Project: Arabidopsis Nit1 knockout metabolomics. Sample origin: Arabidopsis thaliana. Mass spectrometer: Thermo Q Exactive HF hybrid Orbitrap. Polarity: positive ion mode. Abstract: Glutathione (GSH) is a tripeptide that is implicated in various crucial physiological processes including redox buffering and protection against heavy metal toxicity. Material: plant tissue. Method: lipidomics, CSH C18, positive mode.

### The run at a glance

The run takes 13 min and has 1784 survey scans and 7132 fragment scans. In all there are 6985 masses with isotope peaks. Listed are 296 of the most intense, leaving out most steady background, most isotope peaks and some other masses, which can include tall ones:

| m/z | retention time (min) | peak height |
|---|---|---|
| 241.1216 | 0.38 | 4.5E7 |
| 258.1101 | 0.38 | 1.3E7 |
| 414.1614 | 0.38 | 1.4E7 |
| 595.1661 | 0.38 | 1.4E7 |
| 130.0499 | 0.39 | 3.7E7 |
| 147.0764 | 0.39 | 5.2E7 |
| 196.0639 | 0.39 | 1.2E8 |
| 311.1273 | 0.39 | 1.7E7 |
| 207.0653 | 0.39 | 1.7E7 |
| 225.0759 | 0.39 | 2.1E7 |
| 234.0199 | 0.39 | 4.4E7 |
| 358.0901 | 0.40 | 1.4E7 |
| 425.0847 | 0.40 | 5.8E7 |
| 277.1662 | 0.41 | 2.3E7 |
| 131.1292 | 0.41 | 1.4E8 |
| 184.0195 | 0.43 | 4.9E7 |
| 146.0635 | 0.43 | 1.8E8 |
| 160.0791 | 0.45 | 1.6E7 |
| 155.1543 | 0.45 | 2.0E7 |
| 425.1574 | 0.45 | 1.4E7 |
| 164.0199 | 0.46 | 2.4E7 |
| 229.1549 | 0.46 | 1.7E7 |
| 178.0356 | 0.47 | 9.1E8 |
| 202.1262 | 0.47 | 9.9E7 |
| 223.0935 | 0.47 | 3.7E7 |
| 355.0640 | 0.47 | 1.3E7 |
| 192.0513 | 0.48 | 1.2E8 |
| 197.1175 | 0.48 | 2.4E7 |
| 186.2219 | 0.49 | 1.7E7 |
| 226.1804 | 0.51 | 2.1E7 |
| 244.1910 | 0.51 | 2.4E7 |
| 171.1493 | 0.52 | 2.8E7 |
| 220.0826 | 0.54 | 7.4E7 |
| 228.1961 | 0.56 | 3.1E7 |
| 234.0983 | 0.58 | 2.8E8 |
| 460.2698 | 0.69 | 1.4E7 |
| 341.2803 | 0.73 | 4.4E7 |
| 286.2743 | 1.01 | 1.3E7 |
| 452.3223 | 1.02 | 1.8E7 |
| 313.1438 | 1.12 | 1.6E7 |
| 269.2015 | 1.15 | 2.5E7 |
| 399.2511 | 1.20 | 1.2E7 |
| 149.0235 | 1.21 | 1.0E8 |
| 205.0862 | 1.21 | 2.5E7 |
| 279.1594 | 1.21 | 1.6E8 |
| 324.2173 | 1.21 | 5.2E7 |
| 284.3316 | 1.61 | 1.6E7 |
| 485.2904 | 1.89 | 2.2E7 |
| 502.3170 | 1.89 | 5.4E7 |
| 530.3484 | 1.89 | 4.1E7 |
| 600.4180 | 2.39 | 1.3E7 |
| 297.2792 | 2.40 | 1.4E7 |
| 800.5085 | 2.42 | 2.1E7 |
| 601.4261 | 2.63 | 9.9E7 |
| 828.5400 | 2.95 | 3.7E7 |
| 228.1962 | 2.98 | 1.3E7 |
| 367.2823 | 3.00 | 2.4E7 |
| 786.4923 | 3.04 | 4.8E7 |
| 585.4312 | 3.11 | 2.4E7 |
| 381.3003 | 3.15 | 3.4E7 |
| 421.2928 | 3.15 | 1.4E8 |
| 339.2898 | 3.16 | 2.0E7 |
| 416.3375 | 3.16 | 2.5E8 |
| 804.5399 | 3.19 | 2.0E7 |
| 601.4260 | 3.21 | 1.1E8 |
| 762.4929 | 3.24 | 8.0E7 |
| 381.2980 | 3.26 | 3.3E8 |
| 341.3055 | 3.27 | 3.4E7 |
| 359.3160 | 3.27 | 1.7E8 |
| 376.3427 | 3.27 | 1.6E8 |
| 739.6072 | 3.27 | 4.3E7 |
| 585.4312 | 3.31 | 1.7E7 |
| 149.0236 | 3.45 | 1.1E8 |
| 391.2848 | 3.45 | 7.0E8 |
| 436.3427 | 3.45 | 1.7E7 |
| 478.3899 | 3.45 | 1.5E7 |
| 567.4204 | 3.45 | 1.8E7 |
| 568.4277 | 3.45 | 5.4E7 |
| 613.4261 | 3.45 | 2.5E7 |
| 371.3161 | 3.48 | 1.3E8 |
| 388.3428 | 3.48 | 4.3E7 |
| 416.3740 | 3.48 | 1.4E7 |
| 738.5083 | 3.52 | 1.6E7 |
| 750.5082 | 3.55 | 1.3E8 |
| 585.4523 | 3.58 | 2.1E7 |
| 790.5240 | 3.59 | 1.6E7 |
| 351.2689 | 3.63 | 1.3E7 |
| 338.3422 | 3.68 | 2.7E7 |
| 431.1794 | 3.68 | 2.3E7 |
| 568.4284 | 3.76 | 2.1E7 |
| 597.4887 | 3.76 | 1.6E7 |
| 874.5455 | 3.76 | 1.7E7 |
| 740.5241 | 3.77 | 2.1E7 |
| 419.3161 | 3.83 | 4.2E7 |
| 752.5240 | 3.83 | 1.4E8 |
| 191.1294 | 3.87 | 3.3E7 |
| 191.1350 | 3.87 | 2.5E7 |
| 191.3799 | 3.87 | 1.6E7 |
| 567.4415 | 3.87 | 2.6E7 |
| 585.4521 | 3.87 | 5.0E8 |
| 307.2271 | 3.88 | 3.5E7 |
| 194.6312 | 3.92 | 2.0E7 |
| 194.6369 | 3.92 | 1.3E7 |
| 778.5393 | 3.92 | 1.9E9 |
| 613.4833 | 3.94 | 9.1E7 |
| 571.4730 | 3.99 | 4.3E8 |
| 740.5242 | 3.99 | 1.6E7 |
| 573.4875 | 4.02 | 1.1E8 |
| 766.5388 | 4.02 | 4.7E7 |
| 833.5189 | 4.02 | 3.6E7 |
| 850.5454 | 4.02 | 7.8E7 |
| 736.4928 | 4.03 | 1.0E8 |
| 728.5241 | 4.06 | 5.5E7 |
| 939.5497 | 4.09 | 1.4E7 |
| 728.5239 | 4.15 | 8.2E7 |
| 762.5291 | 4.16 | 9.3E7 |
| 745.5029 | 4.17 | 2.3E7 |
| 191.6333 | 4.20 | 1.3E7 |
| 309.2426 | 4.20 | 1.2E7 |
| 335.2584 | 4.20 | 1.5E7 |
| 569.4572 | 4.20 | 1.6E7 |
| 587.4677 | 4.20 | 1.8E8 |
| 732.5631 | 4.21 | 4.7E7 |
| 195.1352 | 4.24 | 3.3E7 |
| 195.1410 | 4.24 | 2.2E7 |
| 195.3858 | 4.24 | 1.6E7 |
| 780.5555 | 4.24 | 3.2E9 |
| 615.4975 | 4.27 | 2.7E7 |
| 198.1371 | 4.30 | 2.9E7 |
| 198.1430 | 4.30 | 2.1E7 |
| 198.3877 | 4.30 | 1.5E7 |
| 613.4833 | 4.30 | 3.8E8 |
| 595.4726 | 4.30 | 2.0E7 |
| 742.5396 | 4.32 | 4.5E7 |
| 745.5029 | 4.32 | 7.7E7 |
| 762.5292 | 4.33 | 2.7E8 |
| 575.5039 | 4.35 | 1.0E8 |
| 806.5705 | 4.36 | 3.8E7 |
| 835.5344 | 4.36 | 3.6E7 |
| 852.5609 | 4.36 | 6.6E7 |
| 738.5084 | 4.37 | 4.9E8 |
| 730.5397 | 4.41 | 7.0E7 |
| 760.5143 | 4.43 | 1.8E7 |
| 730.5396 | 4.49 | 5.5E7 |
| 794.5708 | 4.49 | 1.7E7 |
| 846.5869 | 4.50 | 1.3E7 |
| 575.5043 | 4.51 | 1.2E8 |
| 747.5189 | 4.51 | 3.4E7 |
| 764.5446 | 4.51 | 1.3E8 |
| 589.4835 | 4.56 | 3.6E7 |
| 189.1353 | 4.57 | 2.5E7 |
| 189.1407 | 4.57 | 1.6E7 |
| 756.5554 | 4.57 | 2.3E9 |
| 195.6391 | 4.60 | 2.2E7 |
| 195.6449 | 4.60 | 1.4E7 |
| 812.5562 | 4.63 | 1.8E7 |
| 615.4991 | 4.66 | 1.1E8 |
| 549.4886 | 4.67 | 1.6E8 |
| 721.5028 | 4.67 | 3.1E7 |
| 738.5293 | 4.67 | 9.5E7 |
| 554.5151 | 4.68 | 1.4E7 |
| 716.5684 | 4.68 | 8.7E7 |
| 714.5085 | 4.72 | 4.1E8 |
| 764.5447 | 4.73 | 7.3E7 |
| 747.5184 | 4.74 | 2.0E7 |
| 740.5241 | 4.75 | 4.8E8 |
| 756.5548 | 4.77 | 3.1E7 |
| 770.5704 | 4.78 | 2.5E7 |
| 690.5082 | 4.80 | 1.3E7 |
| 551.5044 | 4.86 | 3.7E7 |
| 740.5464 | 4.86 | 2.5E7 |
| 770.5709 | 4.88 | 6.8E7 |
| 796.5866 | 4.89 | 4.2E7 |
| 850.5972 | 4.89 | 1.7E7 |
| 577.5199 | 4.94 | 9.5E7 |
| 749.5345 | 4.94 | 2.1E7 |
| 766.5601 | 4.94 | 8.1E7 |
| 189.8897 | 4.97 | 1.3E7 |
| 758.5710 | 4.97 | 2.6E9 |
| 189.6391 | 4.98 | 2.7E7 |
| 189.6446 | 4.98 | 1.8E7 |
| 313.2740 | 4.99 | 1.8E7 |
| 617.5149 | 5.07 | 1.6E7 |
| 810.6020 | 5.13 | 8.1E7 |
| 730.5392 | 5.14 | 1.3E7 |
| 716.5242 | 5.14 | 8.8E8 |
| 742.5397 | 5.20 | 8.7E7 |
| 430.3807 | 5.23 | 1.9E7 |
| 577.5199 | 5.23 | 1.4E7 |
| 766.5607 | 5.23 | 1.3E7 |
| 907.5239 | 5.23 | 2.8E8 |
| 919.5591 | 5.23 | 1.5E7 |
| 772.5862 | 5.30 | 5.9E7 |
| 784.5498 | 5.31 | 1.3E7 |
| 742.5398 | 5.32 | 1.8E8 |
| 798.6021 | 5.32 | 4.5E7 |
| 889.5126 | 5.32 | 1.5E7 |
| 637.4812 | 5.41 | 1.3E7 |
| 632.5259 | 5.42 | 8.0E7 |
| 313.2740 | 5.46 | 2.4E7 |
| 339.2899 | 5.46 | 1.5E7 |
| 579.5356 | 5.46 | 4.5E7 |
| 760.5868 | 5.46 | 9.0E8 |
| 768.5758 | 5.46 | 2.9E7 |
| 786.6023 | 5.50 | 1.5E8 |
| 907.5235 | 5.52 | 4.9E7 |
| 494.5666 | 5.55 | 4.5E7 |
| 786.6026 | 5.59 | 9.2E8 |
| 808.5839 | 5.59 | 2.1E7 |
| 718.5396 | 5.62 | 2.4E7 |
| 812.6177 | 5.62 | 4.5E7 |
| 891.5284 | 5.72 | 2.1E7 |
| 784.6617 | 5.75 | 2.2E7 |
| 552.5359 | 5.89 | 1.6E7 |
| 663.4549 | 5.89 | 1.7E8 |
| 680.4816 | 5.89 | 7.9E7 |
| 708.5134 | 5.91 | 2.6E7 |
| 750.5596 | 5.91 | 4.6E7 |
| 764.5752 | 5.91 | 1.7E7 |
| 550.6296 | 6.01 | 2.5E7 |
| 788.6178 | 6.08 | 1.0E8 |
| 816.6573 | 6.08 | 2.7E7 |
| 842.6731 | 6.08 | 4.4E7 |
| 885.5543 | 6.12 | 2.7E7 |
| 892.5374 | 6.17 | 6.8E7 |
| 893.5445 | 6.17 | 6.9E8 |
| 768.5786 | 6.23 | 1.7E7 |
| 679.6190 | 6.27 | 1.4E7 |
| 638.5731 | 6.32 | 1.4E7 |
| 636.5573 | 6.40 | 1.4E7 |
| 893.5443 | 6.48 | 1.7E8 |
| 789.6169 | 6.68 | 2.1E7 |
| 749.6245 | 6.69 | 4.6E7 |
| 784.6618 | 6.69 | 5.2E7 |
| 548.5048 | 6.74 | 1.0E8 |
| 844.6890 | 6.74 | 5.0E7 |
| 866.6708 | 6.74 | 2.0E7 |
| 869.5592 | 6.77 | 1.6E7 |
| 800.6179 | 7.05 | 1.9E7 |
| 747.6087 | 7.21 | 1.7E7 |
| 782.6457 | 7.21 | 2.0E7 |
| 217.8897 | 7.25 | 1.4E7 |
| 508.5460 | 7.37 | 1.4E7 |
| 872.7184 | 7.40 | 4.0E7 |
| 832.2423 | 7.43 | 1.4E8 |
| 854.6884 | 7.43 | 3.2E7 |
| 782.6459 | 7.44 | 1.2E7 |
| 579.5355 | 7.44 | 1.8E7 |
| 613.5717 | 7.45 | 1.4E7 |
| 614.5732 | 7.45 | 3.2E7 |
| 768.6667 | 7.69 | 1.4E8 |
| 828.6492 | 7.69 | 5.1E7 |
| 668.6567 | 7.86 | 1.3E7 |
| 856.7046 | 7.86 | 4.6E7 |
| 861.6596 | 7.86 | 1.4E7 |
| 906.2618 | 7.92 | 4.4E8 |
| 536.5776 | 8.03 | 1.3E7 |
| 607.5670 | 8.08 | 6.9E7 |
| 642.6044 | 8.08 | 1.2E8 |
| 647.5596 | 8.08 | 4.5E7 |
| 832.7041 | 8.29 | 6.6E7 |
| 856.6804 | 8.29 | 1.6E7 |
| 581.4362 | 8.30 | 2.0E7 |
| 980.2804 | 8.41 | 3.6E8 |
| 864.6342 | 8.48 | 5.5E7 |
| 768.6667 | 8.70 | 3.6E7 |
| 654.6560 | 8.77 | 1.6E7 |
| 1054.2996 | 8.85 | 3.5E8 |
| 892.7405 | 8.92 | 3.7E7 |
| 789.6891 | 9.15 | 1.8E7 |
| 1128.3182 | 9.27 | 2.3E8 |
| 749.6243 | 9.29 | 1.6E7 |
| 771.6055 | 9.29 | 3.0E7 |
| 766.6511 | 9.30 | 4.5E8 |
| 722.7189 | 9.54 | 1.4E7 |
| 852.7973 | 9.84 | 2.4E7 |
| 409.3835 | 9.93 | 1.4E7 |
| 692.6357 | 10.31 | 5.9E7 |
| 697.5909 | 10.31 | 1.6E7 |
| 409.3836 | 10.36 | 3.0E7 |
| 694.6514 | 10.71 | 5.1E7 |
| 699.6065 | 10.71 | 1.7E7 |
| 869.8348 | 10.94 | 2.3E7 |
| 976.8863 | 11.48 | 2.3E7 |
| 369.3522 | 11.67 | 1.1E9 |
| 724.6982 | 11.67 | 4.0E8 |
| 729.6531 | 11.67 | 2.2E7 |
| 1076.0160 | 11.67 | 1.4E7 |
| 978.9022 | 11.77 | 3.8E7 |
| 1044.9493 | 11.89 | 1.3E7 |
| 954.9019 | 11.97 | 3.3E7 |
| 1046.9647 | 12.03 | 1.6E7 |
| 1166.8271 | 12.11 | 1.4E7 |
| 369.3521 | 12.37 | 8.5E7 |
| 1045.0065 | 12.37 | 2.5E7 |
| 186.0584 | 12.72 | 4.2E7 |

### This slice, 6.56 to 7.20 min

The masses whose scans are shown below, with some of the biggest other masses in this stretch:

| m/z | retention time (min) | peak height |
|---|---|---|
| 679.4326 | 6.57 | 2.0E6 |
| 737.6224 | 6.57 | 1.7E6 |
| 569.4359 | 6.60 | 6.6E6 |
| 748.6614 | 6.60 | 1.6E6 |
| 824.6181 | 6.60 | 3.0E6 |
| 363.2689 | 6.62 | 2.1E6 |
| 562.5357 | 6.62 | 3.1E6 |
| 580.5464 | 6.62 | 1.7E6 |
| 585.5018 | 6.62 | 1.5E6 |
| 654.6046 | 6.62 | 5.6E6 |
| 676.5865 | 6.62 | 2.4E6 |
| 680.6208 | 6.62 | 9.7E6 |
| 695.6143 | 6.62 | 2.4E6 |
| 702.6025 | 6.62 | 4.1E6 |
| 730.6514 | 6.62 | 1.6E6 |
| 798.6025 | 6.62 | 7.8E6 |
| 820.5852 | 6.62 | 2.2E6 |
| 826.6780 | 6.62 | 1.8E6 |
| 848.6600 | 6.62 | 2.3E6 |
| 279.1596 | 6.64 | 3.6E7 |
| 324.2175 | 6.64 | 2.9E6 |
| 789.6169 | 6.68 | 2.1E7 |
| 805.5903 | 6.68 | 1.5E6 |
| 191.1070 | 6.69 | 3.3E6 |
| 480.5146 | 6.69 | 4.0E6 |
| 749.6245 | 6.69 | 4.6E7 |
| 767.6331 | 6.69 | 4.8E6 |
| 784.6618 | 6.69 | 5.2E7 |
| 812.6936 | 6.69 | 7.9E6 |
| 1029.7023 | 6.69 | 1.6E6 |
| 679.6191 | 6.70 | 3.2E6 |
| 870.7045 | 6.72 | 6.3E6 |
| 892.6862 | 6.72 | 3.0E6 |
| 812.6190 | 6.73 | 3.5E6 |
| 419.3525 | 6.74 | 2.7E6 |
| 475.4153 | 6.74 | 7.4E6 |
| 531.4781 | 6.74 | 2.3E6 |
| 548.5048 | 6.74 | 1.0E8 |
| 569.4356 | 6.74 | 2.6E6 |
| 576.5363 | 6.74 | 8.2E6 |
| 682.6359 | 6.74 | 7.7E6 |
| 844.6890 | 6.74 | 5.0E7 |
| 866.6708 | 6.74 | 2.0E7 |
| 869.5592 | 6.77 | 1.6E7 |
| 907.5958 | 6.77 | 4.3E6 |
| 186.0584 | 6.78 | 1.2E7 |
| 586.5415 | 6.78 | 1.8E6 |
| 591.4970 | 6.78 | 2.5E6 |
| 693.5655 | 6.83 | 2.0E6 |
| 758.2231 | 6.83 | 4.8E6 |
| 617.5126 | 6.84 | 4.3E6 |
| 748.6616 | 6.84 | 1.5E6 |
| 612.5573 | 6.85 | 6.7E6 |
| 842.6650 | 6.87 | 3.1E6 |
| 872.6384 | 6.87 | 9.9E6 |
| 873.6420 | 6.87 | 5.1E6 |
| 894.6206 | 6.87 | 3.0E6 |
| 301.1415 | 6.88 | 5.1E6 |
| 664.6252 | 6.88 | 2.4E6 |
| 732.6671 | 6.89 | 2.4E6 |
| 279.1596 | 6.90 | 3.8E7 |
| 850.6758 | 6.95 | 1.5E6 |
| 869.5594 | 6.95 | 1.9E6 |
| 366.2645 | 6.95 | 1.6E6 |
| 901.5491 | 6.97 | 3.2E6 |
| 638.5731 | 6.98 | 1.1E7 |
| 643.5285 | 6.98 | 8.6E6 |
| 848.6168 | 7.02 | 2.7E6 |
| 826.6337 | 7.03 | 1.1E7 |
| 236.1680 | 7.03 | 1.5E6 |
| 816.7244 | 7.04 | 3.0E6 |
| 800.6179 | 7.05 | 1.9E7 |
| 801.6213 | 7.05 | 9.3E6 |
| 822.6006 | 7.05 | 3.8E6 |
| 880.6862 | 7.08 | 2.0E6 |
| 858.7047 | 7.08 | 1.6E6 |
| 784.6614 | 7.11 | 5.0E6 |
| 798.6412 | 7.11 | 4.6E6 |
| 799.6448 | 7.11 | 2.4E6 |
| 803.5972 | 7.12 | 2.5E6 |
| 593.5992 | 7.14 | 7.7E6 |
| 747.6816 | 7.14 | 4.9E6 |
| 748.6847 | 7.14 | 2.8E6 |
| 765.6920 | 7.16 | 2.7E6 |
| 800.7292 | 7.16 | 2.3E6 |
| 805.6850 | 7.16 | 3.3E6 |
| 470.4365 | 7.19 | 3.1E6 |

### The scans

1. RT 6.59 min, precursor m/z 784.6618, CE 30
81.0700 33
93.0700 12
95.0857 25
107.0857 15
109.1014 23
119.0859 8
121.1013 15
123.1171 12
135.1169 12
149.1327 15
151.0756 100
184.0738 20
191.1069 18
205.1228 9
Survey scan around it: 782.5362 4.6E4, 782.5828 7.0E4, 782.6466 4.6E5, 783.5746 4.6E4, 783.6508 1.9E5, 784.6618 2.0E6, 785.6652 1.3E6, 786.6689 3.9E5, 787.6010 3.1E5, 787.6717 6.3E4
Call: Ion formula probably C53H86NO3+. Estimated probability 0.58.
Fragment ions: 205.1228 C13H17O2+ | 191.1069 C12H15O2+ | 151.0756 C9H11O2+ | 149.1327 C11H17+ | 135.1169 C10H15+ | 123.1171 C9H15+ | 121.1013 C9H13+ | 119.0859 C9H11+ | 109.1014 C8H13+ | 107.0857 C8H11+ | 95.0857 C7H11+ | 93.0700 C7H9+ | 81.0700 C6H9+

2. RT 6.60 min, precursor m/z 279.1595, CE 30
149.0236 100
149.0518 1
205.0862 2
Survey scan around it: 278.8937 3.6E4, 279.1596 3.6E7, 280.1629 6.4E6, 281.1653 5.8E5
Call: [M+H]+ of C16H22O4; a weak lead is Dibutyl phthalate, CCCCOC(=O)c1ccccc1C(=O)OCCCC or something close to it. Estimated probability 0.52. Class: Benzene and substituted derivatives.
Candidates for C16H22O4 [M+H]+, with the chance of each: Dibutyl phthalate, CCCCOC(=O)c1ccccc1C(=O)OCCCC (0.47) | Diisobutyl phthalate, CC(C)COC(=O)c1ccccc1C(=O)OCC(C)C (0.05) | Octyl hydrogen phthalate, CCCCCCCCOC(=O)c1ccccc1C(=O)O (0.05) | other (0.43)
Fragment ions: 149.0236 C8H5O3+

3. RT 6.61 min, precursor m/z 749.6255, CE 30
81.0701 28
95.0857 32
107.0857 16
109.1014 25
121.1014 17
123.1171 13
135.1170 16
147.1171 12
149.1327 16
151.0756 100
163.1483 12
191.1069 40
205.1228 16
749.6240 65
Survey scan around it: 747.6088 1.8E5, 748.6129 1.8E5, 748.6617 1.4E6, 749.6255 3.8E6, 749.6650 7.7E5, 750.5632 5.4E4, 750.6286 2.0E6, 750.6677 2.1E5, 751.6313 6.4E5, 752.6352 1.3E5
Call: Appears at about the same time as scan 1, and the two masses fit one molecule, C53H82O3, as [M+NH4]+ there and [M+H-H2O]+ here. That would make the ion C53H81O2+.
Candidates for C53H80O2 [M+H]+, with the chance of each: Plastoquinone, CC(C)=CCCC(C)=CCCC(C)=CCCC(C)=CCCC(C)=CCCC(C)=CCCC(C)=CCCC(C)=CCCC(C)=CCC1=CC(=O)C(C)=C(C)C1=O (0.23) | CC(C)=CCCC(C)=CCCC(C)=CCCC(C)=CCCC(C)=CCCC=C(C)CCC(C)=CCCC(C)=CCCC(C)=CCC1=CC(=O)C(C)=C(C)C1=O (0.04) | other (0.73)
Fragment ions: 749.6240 C53H81O2+ (precursor) | 205.1228 C13H17O2+ | 191.1069 C12H15O2+ | 163.1483 C12H19+ | 151.0756 C9H11O2+ | 149.1327 C11H17+ | 147.1171 C11H15+ | 135.1170 C10H15+ | 123.1171 C9H15+ | 121.1014 C9H13+ | 109.1014 C8H13+ | 107.0857 C8H11+ | 95.0857 C7H11+ | 81.0701 C6H9+

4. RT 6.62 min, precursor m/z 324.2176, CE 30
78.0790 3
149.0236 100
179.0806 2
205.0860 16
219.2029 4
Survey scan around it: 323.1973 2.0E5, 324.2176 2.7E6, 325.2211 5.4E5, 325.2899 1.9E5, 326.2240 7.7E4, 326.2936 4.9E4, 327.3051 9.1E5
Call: C18H30NO4+; most likely C18H26O4 as [M+NH4]+. No structure assigned. Estimated probability 0.96.
Candidates for C18H26O4 [M+NH4]+, with the chance of each: 1-O-butyl 2-O-hexyl benzene-1,2-dicarboxylate, CCCCCCOC(=O)c1ccccc1C(=O)OCCCC (0.13) | other (0.87)
Fragment ions: 149.0236 C8H5O3+

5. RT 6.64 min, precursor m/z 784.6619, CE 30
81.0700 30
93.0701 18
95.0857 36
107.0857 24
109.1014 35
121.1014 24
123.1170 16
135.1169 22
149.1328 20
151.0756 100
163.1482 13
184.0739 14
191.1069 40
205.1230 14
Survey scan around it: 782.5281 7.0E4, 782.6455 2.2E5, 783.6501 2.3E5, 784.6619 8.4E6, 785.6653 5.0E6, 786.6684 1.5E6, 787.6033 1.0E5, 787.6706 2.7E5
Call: Ion formula probably C53H86NO3+. Estimated probability 0.58.
Fragment ions: 205.1230 C13H17O2+ | 191.1069 C12H15O2+ | 163.1482 C12H19+ | 151.0756 C9H11O2+ | 149.1328 C11H17+ | 135.1169 C10H15+ | 123.1170 C9H15+ | 121.1014 C9H13+ | 109.1014 C8H13+ | 107.0857 C8H11+ | 95.0857 C7H11+ | 93.0701 C7H9+ | 81.0700 C6H9+

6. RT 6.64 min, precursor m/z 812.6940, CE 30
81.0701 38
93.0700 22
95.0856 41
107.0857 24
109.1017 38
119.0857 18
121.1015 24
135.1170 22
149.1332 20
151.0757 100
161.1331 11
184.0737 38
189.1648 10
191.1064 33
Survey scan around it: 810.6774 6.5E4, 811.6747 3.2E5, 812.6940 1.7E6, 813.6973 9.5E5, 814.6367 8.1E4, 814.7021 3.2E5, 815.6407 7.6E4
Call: Fragments with one fitting formula: 161.1331 C12H17+, 151.0757 C9H11O2+, 135.1170 C10H15+, 121.1015 C9H13+, 119.0857 C9H11+, 109.1017 C8H13+, 107.0857 C8H11+, 95.0856 C7H11+, 93.0700 C7H9+, 81.0701 C6H9+. No confident formula. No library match.

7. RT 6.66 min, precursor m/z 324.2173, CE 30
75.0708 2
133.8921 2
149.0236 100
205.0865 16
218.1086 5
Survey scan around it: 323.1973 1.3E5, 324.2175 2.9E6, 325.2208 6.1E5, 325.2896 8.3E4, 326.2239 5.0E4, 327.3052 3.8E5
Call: [M+NH4]+ of C18H26O4; a weak lead is 2-O-(3-methylbutyl) 1-O-pentyl benzene-1,2-dicarboxylate, CCCCCOC(=O)c1ccccc1C(=O)OCCC(C)C or something close to it. Estimated probability 0.51.
Fragment ions: 149.0236 C8H5O3+

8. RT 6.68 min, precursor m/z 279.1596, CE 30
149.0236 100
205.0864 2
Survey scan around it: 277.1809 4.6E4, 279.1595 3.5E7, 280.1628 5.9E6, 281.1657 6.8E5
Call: [M+H]+ of C16H22O4; a weak lead is Dibutyl phthalate, CCCCOC(=O)c1ccccc1C(=O)OCCCC or something close to it. Estimated probability 0.63.
Candidates for C16H22O4 [M+H]+, with the chance of each: Dibutyl phthalate, CCCCOC(=O)c1ccccc1C(=O)OCCCC (0.48) | Diisobutyl phthalate, CC(C)COC(=O)c1ccccc1C(=O)OCC(C)C (0.07) | Octyl hydrogen phthalate, CCCCCCCCOC(=O)c1ccccc1C(=O)O (0.05) | other (0.40)
Fragment ions: 149.0236 C8H5O3+

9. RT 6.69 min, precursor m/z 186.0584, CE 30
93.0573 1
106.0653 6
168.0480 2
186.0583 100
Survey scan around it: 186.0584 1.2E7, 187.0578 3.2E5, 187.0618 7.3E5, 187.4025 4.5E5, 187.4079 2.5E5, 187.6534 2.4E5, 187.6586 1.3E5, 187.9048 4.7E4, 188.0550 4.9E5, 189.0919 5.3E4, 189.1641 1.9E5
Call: Ion formula probably C8H12NO2S+. This spectrum alone may not be enough to confirm it. Estimated probability 0.82.
Fragment ions: 186.0583 C8H12NO2S+ (precursor) | 168.0480 C8H10NOS+ | 106.0653 C7H8N+ | 93.0573 C6H7N+•

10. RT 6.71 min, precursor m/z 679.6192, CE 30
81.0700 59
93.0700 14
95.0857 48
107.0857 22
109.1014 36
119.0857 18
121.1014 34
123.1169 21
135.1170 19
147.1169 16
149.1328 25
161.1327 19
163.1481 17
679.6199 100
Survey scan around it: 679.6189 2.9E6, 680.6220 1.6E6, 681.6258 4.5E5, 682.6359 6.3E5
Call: Tentative formulas, best first: C50H79+, score 0.76. Top candidate: [M+H]+ of C50H78. Assuming C50H79+: peaks explained: 163.1481 C12H19+, 161.1327 C12H17+, 149.1328 C11H17+, 147.1169 C11H15+, 135.1170 C10H15+, 123.1169 C9H15+, 121.1014 C9H13+, 119.0857 C9H11+, 109.1014 C8H13+, 107.0857 C8H11+, 95.0857 C7H11+, 93.0700 C7H9+, 81.0700 C6H9+. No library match.

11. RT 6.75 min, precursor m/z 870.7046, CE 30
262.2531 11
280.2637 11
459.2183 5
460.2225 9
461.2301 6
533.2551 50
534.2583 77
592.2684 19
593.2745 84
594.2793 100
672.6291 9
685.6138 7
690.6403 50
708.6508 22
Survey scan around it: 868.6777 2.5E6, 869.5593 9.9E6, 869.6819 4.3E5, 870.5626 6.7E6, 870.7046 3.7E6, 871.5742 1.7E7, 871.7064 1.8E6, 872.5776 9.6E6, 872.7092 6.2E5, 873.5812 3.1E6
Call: Ion formula probably C50H96NO10+. Much of the strong signal is not assigned to this ion. The spectrum may be mixed.

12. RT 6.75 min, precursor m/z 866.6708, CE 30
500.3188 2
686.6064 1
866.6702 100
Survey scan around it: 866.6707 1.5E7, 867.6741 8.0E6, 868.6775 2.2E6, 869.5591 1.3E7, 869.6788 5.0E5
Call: C48H93NNaO10+; most likely C48H93NO10 as [M+Na]+. No structure assigned. Estimated probability 0.88.
Fragment ions: 866.6702 C48H93NNaO10+ (precursor) | 686.6064 C42H81NNaO4+ | 500.3188 C24H47NNaO8+

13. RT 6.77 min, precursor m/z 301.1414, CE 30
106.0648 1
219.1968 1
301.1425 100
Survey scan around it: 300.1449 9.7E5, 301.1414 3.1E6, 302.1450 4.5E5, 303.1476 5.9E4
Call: The ion is C16H22NaO4+. Another ion of the same compound would help confirm this.

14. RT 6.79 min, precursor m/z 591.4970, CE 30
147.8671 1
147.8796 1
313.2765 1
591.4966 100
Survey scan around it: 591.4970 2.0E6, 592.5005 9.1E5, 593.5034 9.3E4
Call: The ion is C35H68NaO5+. Another ion of the same compound would help confirm this.

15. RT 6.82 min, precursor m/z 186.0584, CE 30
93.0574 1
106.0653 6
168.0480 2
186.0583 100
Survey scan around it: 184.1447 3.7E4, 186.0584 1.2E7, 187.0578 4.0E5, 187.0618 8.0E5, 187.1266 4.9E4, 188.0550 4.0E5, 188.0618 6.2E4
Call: Ion formula probably C8H12NO2S+. This spectrum alone may not be enough to confirm it. Estimated probability 0.81.
Fragment ions: 186.0583 C8H12NO2S+ (precursor) | 168.0480 C8H10NOS+ | 106.0653 C7H8N+ | 93.0574 C6H7N+•

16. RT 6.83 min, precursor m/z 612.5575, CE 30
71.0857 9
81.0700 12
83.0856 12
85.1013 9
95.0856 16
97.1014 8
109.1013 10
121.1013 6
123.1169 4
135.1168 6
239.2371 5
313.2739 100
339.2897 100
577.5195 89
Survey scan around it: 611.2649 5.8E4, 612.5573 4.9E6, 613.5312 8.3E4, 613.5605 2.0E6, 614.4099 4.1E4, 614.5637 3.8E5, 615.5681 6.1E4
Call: DG 16:0_18:1, C37H70O5, [M+NH4]+; diacylglycerol by its class-specific fragments.
Fragment ions: 577.5195 C37H69O4+ | 339.2897 C21H39O3+ | 313.2739 C19H37O3+ | 239.2371 C16H31O+ | 135.1168 C10H15+ | 121.1013 C9H13+ | 109.1013 C8H13+ | 97.1014 C7H13+ | 95.0856 C7H11+ | 85.1013 C6H13+ | 83.0856 C6H11+ | 81.0700 C6H9+ | 71.0857 C5H11+

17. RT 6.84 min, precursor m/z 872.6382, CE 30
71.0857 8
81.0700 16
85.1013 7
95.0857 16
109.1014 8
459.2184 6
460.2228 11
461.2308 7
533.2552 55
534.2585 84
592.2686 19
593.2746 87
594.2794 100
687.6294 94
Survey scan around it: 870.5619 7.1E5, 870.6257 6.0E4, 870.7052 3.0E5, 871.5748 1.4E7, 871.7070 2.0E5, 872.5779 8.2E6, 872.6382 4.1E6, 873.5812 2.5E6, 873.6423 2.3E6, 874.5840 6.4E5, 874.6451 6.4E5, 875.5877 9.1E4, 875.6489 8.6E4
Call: Ion formula probably C48H91NO10P+. The spectrum may be mixed.

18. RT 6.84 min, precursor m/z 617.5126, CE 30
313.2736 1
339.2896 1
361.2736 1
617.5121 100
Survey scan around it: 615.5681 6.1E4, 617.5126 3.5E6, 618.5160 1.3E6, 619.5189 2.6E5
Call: Comes out with scan 16, and together they fit one molecule, C37H70O5, as [M+NH4]+ there and [M+Na]+ here. That would make the ion C37H70NaO5+.
Fragment ions: 617.5121 C37H70NaO5+ (precursor) | 339.2896 C21H39O3+ | 313.2736 C19H37O3+

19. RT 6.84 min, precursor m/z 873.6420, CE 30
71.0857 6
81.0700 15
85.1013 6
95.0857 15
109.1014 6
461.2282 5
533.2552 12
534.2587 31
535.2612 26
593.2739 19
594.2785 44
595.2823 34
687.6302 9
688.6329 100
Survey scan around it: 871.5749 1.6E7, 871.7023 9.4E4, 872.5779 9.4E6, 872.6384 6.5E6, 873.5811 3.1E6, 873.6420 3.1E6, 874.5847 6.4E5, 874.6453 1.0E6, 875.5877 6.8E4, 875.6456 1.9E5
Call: Ion formula probably C48H91NO10P+. The selected precursor is its M+1 isotope peak. The spectrum may be mixed.

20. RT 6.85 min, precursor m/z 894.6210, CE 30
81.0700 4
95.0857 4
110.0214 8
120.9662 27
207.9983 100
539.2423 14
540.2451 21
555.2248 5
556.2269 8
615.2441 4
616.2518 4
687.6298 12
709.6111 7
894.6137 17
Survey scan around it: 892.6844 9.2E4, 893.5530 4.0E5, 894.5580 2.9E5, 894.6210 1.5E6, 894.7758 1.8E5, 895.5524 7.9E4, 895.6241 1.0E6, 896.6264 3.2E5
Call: C48H90NNaO10P+; most likely C48H90NO10P as [M+Na]+. No structure assigned. Estimated probability 0.82. Class: Glycerophospholipids.
Fragment ions: 894.6137 C48H90NNaO10P+ (precursor) | 687.6298 C45H83O4+ | 540.2451 C25H42NaO9P+• | 207.9983 C3H8NNaO6P+ | 110.0214 C3H5NNaO2+ | 95.0857 C7H11+ | 81.0700 C6H9+

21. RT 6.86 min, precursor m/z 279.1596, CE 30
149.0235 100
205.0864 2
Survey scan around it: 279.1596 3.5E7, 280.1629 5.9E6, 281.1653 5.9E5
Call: [M+H]+ of C16H22O4; a weak lead is Dibutyl phthalate, CCCCOC(=O)c1ccccc1C(=O)OCCCC or something close to it. Estimated probability 0.63.
Candidates for C16H22O4 [M+H]+, with the chance of each: Dibutyl phthalate, CCCCOC(=O)c1ccccc1C(=O)OCCCC (0.48) | Diisobutyl phthalate, CC(C)COC(=O)c1ccccc1C(=O)OCC(C)C (0.07) | Octyl hydrogen phthalate, CCCCCCCCOC(=O)c1ccccc1C(=O)O (0.05) | other (0.40)
Fragment ions: 149.0235 C8H5O3+

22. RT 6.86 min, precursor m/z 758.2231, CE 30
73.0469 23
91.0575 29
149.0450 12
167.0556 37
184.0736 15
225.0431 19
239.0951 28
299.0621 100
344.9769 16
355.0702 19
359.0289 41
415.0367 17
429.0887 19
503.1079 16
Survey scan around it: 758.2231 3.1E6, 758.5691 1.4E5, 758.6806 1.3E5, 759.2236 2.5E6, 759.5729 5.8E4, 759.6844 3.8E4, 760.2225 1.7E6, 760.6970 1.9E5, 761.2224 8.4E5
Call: Reads as siloxane background ion. Estimated probability 0.95.

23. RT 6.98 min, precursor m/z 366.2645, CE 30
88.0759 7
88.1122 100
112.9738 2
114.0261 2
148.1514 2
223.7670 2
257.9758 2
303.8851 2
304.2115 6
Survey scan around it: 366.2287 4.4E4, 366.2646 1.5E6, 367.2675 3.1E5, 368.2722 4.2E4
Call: Ion formula probably C21H36NO4+. Estimated probability 0.68.
Fragment ions: 88.1122 C5H14N+ | 88.0759 C4H10NO+

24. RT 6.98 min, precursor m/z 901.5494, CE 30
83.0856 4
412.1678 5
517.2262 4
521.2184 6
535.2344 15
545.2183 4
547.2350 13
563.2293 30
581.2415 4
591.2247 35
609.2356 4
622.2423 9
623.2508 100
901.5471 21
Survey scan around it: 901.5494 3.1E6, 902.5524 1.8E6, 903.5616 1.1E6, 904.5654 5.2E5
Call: C55H73N4O7+; most likely C55H72N4O7 as [M+H]+. No structure assigned. Estimated probability 0.88. Class: Tetrapyrroles and derivatives.
Fragment ions: 901.5471 C55H73N4O7+ (precursor) | 623.2508 C35H35N4O7+ | 609.2356 C34H33N4O7+ | 591.2247 C34H31N4O6+ | 563.2293 C33H31N4O5+ | 547.2350 C33H31N4O4+ | 545.2183 C33H29N4O4+ | 535.2344 C32H31N4O4+ | 521.2184 C31H29N4O4+

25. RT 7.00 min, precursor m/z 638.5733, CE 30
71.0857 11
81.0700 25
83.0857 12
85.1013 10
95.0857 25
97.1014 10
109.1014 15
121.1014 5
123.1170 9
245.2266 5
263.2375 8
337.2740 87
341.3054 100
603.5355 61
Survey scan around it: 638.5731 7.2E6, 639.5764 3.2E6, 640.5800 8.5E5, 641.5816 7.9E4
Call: Lipid: DG 18:0_18:2 (C39H72O5, [M+NH4]+).
Fragment ions: 603.5355 C39H71O4+ | 341.3054 C21H41O3+ | 337.2740 C21H37O3+ | 263.2375 C18H31O+ | 245.2266 C18H29+ | 123.1170 C9H15+ | 121.1014 C9H13+ | 109.1014 C8H13+ | 97.1014 C7H13+ | 95.0857 C7H11+ | 85.1013 C6H13+ | 83.0857 C6H11+ | 81.0700 C6H9+ | 71.0857 C5H11+

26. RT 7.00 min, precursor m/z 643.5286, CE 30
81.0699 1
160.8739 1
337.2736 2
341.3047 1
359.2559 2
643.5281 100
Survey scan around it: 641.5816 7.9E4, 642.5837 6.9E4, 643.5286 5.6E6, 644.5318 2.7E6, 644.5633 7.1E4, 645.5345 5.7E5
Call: Comes out with scan 25, and together they fit one molecule, C39H72O5, as [M+NH4]+ there and [M+Na]+ here. The ion is then C39H72NaO5+.
Fragment ions: 643.5281 C39H72NaO5+ (precursor) | 359.2559 C21H36NaO3+ | 341.3047 C21H41O3+ | 337.2736 C21H37O3+ | 81.0699 C6H9+

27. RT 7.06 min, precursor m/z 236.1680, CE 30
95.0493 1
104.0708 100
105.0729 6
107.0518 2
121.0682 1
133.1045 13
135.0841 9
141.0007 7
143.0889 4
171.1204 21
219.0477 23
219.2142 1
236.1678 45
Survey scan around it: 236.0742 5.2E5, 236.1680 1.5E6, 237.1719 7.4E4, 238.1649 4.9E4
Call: Tentative formulas, best first: C11H26NO2S+, score 0.84. Assuming C11H26NO2S+: peaks explained: 171.1204 C10H19S+, 135.0841 C6H15OS+, 133.1045 C7H17S+, 104.0708 C4H10NO2+. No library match.

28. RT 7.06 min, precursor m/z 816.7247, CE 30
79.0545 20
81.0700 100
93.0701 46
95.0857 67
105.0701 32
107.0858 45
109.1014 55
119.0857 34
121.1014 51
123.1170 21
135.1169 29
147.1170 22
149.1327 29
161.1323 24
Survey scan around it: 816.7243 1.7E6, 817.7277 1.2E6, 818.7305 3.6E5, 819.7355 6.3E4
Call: Fragments with one fitting formula: 161.1323 C12H17+, 149.1327 C11H17+, 147.1170 C11H15+, 135.1169 C10H15+, 123.1170 C9H15+, 121.1014 C9H13+, 119.0857 C9H11+, 109.1014 C8H13+, 107.0858 C8H11+, 105.0701 C8H9+, 95.0857 C7H11+, 93.0701 C7H9+, 81.0700 C6H9+, 79.0545 C6H7+. No confident formula. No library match.

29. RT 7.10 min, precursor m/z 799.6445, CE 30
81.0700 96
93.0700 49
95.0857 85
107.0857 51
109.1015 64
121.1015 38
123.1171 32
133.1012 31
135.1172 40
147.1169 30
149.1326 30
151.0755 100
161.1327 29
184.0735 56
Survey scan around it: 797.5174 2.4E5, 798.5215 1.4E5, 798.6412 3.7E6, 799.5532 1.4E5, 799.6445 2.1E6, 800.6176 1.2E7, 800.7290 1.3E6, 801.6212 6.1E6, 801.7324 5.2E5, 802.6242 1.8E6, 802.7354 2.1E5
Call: Fragments with one fitting formula: 161.1327 C12H17+, 151.0755 C9H11O2+, 149.1326 C11H17+, 147.1169 C11H15+, 135.1172 C10H15+, 133.1012 C10H13+, 123.1171 C9H15+, 121.1015 C9H13+, 109.1015 C8H13+, 107.0857 C8H11+, 95.0857 C7H11+, 93.0700 C7H9+, 81.0700 C6H9+. No confident formula. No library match.

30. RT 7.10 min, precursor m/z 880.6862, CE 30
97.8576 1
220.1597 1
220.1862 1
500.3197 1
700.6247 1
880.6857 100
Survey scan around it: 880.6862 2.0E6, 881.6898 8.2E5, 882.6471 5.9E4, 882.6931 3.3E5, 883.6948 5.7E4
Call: C49H95NNaO10+; most likely C49H95NO10 as [M+Na]+. No structure assigned.

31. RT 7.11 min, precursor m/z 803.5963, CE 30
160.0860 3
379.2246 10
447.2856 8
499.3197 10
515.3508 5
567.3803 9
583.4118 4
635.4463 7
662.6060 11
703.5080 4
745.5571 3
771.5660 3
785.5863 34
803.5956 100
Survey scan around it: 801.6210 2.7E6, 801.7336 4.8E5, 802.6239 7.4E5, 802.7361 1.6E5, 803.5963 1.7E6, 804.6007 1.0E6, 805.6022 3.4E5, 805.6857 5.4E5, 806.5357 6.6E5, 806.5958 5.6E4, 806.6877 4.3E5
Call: Losses from the precursor: H2O to 785.5863. No confident formula. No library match.

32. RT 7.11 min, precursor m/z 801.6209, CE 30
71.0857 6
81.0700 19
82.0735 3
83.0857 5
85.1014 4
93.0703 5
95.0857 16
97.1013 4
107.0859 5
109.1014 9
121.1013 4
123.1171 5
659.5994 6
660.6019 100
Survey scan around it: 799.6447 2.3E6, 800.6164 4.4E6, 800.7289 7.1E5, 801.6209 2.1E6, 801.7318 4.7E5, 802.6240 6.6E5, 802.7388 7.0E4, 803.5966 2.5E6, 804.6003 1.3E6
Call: The ion is C45H87NO8P+. The selected precursor is its M+1 isotope peak.

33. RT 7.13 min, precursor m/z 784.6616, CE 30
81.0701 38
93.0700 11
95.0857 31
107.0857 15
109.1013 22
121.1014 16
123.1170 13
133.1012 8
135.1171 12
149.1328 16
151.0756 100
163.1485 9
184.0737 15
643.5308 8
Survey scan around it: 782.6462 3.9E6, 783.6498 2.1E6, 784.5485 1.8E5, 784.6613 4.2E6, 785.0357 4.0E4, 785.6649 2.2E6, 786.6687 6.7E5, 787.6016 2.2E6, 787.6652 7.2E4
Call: Ion formula probably C53H86NO3+. Estimated probability 0.58.
Fragment ions: 163.1485 C12H19+ | 151.0756 C9H11O2+ | 149.1328 C11H17+ | 135.1171 C10H15+ | 133.1012 C10H13+ | 123.1170 C9H15+ | 121.1014 C9H13+ | 109.1013 C8H13+ | 107.0857 C8H11+ | 95.0857 C7H11+ | 93.0700 C7H9+ | 81.0701 C6H9+

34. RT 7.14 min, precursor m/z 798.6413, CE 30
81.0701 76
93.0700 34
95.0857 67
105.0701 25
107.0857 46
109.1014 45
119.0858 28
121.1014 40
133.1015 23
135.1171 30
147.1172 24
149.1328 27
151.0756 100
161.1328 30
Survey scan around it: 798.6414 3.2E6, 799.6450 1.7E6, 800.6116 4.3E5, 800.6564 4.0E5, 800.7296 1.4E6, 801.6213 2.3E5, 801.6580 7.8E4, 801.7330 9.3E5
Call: Fragments with one fitting formula: 161.1328 C12H17+, 151.0756 C9H11O2+, 149.1328 C11H17+, 147.1172 C11H15+, 135.1171 C10H15+, 133.1015 C10H13+, 121.1014 C9H13+, 119.0858 C9H11+, 109.1014 C8H13+, 107.0857 C8H11+, 105.0701 C8H9+, 95.0857 C7H11+, 93.0700 C7H9+, 81.0701 C6H9+. No confident formula. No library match.

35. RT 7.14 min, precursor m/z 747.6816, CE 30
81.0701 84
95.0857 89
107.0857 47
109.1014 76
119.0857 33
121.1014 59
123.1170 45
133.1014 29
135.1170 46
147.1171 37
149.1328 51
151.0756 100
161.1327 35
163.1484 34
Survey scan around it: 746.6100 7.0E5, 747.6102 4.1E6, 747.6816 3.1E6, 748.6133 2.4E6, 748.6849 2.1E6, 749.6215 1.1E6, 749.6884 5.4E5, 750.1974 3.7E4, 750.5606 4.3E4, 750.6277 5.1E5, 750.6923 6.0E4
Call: Fragments with one fitting formula: 163.1484 C12H19+, 161.1327 C12H17+, 151.0756 C9H11O2+, 149.1328 C11H17+, 147.1171 C11H15+, 135.1170 C10H15+, 133.1014 C10H13+, 123.1170 C9H15+, 121.1014 C9H13+, 119.0857 C9H11+, 109.1014 C8H13+, 107.0857 C8H11+, 95.0857 C7H11+, 81.0701 C6H9+. Tentative formulas, best first: C43H91N2O7+, score 0.21. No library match. The spectrum may be mixed.

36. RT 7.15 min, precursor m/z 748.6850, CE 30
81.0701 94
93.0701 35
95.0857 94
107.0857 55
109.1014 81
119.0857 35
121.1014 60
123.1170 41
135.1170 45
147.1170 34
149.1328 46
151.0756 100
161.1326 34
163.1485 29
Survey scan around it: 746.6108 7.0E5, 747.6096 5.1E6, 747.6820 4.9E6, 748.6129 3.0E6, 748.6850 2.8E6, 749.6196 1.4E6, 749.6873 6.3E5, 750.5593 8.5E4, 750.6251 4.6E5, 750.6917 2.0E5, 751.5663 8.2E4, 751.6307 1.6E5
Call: Fragments with one fitting formula: 163.1485 C12H19+, 161.1326 C12H17+, 151.0756 C9H11O2+, 149.1328 C11H17+, 147.1170 C11H15+, 135.1170 C10H15+, 123.1170 C9H15+, 121.1014 C9H13+, 119.0857 C9H11+, 109.1014 C8H13+, 107.0857 C8H11+, 95.0857 C7H11+, 93.0701 C7H9+, 81.0701 C6H9+. Tentative formulas, best first: C46H91N3O2P+, score 0.30. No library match. The spectrum may be mixed.

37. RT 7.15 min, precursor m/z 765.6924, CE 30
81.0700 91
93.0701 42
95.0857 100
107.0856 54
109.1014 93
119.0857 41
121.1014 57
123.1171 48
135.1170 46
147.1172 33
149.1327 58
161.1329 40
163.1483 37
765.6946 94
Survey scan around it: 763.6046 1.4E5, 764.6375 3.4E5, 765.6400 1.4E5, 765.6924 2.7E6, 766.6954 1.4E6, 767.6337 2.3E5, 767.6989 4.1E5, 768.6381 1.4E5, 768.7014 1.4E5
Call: Fragments with one fitting formula: 163.1483 C12H19+, 161.1329 C12H17+, 149.1327 C11H17+, 147.1172 C11H15+, 135.1170 C10H15+, 123.1171 C9H15+, 121.1014 C9H13+, 119.0857 C9H11+, 109.1014 C8H13+, 107.0856 C8H11+, 95.0857 C7H11+, 93.0701 C7H9+, 81.0700 C6H9+. No confident formula. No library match.

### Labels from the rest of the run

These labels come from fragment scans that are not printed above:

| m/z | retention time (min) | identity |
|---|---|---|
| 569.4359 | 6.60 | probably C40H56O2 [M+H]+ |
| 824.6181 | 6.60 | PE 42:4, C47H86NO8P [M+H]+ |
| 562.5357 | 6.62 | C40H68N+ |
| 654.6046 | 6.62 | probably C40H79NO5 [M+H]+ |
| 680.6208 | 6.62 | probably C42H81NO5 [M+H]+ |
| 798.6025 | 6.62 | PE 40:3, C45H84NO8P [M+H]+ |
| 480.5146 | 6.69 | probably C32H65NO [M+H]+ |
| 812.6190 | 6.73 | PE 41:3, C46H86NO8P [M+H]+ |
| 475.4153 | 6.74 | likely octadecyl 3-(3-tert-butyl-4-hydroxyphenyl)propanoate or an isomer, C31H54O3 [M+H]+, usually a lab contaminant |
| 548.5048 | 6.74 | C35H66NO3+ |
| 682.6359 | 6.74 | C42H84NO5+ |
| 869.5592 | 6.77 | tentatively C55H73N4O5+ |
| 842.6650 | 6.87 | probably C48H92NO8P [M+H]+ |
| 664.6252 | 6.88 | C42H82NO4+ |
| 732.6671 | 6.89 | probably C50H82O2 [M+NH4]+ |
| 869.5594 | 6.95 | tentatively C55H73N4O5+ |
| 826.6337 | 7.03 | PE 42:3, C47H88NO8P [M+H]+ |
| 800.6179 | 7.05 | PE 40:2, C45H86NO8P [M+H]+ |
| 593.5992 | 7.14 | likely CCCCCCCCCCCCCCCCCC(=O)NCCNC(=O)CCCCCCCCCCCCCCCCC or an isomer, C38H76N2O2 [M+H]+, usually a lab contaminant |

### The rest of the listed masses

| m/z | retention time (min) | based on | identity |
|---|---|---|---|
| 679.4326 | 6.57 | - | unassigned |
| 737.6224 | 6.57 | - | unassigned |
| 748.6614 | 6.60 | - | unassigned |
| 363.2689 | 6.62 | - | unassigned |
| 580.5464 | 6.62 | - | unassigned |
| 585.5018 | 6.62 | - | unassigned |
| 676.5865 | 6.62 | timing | probably [M+Na]+ of the molecule that gives 654.6046 (C40H79NO5) |
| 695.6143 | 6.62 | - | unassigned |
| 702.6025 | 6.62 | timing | probably [M+Na]+ of the molecule that gives 680.6208 (C42H81NO5) |
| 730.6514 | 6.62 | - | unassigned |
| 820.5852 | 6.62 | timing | probably [M+Na]+ of the molecule that gives 798.6025 (PE 40:3) |
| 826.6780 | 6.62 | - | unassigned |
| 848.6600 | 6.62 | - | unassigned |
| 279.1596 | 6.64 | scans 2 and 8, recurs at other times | tentatively Dibutyl phthalate or an isomer, C16H22O4 [M+H]+, usually a lab contaminant (perhaps background, or a peak's tail) |
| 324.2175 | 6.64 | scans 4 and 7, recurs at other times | tentatively 2-O-(3-methylbutyl) 1-O-pentyl benzene-1,2-dicarboxylate or an isomer, C18H26O4 [M+NH4]+, usually a lab contaminant (perhaps background, or a peak's tail) |
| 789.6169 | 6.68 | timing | probably [M+Na]+ of the molecule that gives 784.6618 (tentatively C53H82O3) |
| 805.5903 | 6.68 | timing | probably [M+K]+ of the molecule that gives 784.6618 (tentatively C53H82O3) |
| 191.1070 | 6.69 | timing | probably an in-source fragment of the molecule that gives 784.6618 (tentatively C53H82O3) |
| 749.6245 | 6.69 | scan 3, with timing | probably [M+H-H2O]+ of the molecule that gives 784.6618 (tentatively C53H82O3) |
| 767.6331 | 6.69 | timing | probably [M+H]+ of the molecule that gives 784.6618 (tentatively C53H82O3) |
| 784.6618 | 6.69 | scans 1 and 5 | tentatively C53H86NO3+, which with 767.6331, 789.6169, 805.5903, 749.6245 and 191.1070 fits [M+NH4]+ of C53H82O3 |
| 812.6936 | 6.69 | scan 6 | unassigned |
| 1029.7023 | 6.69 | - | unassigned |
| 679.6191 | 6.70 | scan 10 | unassigned |
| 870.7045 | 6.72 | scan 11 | tentatively C50H96NO10+ (the spectrum may be mixed) |
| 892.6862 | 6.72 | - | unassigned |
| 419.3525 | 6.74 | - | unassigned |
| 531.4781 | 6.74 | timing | probably [M+H]+ of the molecule that gives 548.5048 (C35H62O3) |
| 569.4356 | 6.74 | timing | probably [M+K]+ of the molecule that gives 548.5048 (C35H62O3) |
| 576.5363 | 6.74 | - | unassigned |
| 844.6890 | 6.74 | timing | probably [M+H]+ of the molecule that gives 866.6708 (C48H93NO10) |
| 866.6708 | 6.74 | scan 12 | probably C48H93NO10 [M+Na]+ |
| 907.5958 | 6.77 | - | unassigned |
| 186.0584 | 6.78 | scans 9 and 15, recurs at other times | tentatively C8H12NO2S+ (perhaps background, or a peak's tail) |
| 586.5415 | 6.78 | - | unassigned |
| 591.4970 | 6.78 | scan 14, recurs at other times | probably C35H68NaO5+ (perhaps background, or a peak's tail) |
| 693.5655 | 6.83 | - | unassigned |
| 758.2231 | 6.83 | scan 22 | probably a siloxane background ion |
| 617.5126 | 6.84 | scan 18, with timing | probably [M+Na]+ of the molecule that gives 612.5573 (DG 16:0_18:1) |
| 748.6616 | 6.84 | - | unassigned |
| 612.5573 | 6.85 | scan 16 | DG 16:0_18:1, C37H70O5 [M+NH4]+ |
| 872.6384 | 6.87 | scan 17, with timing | probably [M+H]+ of the molecule that gives 894.6206 (C48H90NO10P) |
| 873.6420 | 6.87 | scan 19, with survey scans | probably an isotope peak of 872.6384 |
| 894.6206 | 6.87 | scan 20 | probably C48H90NO10P [M+Na]+ |
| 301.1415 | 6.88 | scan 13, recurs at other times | probably C16H22NaO4+ (perhaps background, or a peak's tail) |
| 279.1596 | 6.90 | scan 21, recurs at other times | tentatively Dibutyl phthalate or an isomer, C16H22O4 [M+H]+, usually a lab contaminant (perhaps background, or a peak's tail) |
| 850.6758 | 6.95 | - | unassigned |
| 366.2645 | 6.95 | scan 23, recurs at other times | tentatively C21H36NO4+ (perhaps background, or a peak's tail) |
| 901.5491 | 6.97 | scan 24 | probably C55H72N4O7 [M+H]+ |
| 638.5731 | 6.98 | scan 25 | DG 18:0_18:2, C39H72O5 [M+NH4]+ |
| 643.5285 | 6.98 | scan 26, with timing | probably [M+Na]+ of the molecule that gives 638.5731 (DG 18:0_18:2) |
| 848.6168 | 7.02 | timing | probably [M+Na]+ of the molecule that gives 826.6337 (PE 42:3) |
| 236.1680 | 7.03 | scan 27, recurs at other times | unassigned (perhaps background, or a peak's tail) |
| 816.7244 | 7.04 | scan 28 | unassigned |
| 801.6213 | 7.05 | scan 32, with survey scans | probably an isotope peak of 800.6179 |
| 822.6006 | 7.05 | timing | probably [M+Na]+ of the molecule that gives 800.6179 (PE 40:2) |
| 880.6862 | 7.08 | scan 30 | probably C49H95NO10 [M+Na]+ |
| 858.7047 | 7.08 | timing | probably [M+H]+ of the molecule that gives 880.6862 (C49H95NO10) |
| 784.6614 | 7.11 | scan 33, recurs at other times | tentatively C53H86NO3+ (perhaps background, or a peak's tail) |
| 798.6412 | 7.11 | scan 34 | unassigned |
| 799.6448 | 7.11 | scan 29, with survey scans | probably an isotope peak of 798.6412 |
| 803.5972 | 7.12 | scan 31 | unassigned |
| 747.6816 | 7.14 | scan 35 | unassigned |
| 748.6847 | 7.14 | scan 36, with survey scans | probably an isotope peak of 747.6816 |
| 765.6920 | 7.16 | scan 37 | unassigned |
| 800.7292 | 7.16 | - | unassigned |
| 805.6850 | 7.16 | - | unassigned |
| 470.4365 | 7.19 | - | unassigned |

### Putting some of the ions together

- At 6.62 min, 2 masses probably come from one molecule, PE 40:3 (C45H84NO8P): 798.6025 [M+H]+ and 820.5852 [M+Na]+.
- At 6.62 min, 2 masses probably come from one molecule, C42H81NO5: 680.6208 [M+H]+ and 702.6025 [M+Na]+.
- At 6.62 min, 2 masses probably come from one molecule, C40H79NO5: 654.6046 [M+H]+ and 676.5865 [M+Na]+.
- At 6.69 min, 6 masses probably come from one molecule, C53H82O3: 784.6618 [M+NH4]+, 767.6331 [M+H]+, 789.6169 [M+Na]+, 805.5903 [M+K]+, 749.6245 [M+H-H2O]+ and 191.1070 fragment.
- At 6.74 min, 2 masses probably come from one molecule, C48H93NO10: 866.6708 [M+Na]+ and 844.6890 [M+H]+.
- At 6.74 min, 3 masses probably come from one molecule, C35H62O3: 548.5048 [M+NH4]+, 531.4781 [M+H]+ and 569.4356 [M+K]+.
- At 6.85 min, 2 masses probably come from one molecule, DG 16:0_18:1 (C37H70O5): 612.5573 [M+NH4]+ and 617.5126 [M+Na]+.
- At 6.87 min, 2 masses probably come from one molecule, C48H90NO10P: 894.6206 [M+Na]+ and 872.6384 [M+H]+.
- At 6.98 min, 2 masses probably come from one molecule, DG 18:0_18:2 (C39H72O5): 638.5731 [M+NH4]+ and 643.5285 [M+Na]+.
- At 7.03 min, 2 masses probably come from one molecule, PE 42:3 (C47H88NO8P): 826.6337 [M+H]+ and 848.6168 [M+Na]+.
- At 7.05 min, 2 masses probably come from one molecule, PE 40:2 (C45H86NO8P): 800.6179 [M+H]+ and 822.6006 [M+Na]+.
- At 7.08 min, 2 masses probably come from one molecule, C49H95NO10: 880.6862 [M+Na]+ and 858.7047 [M+H]+.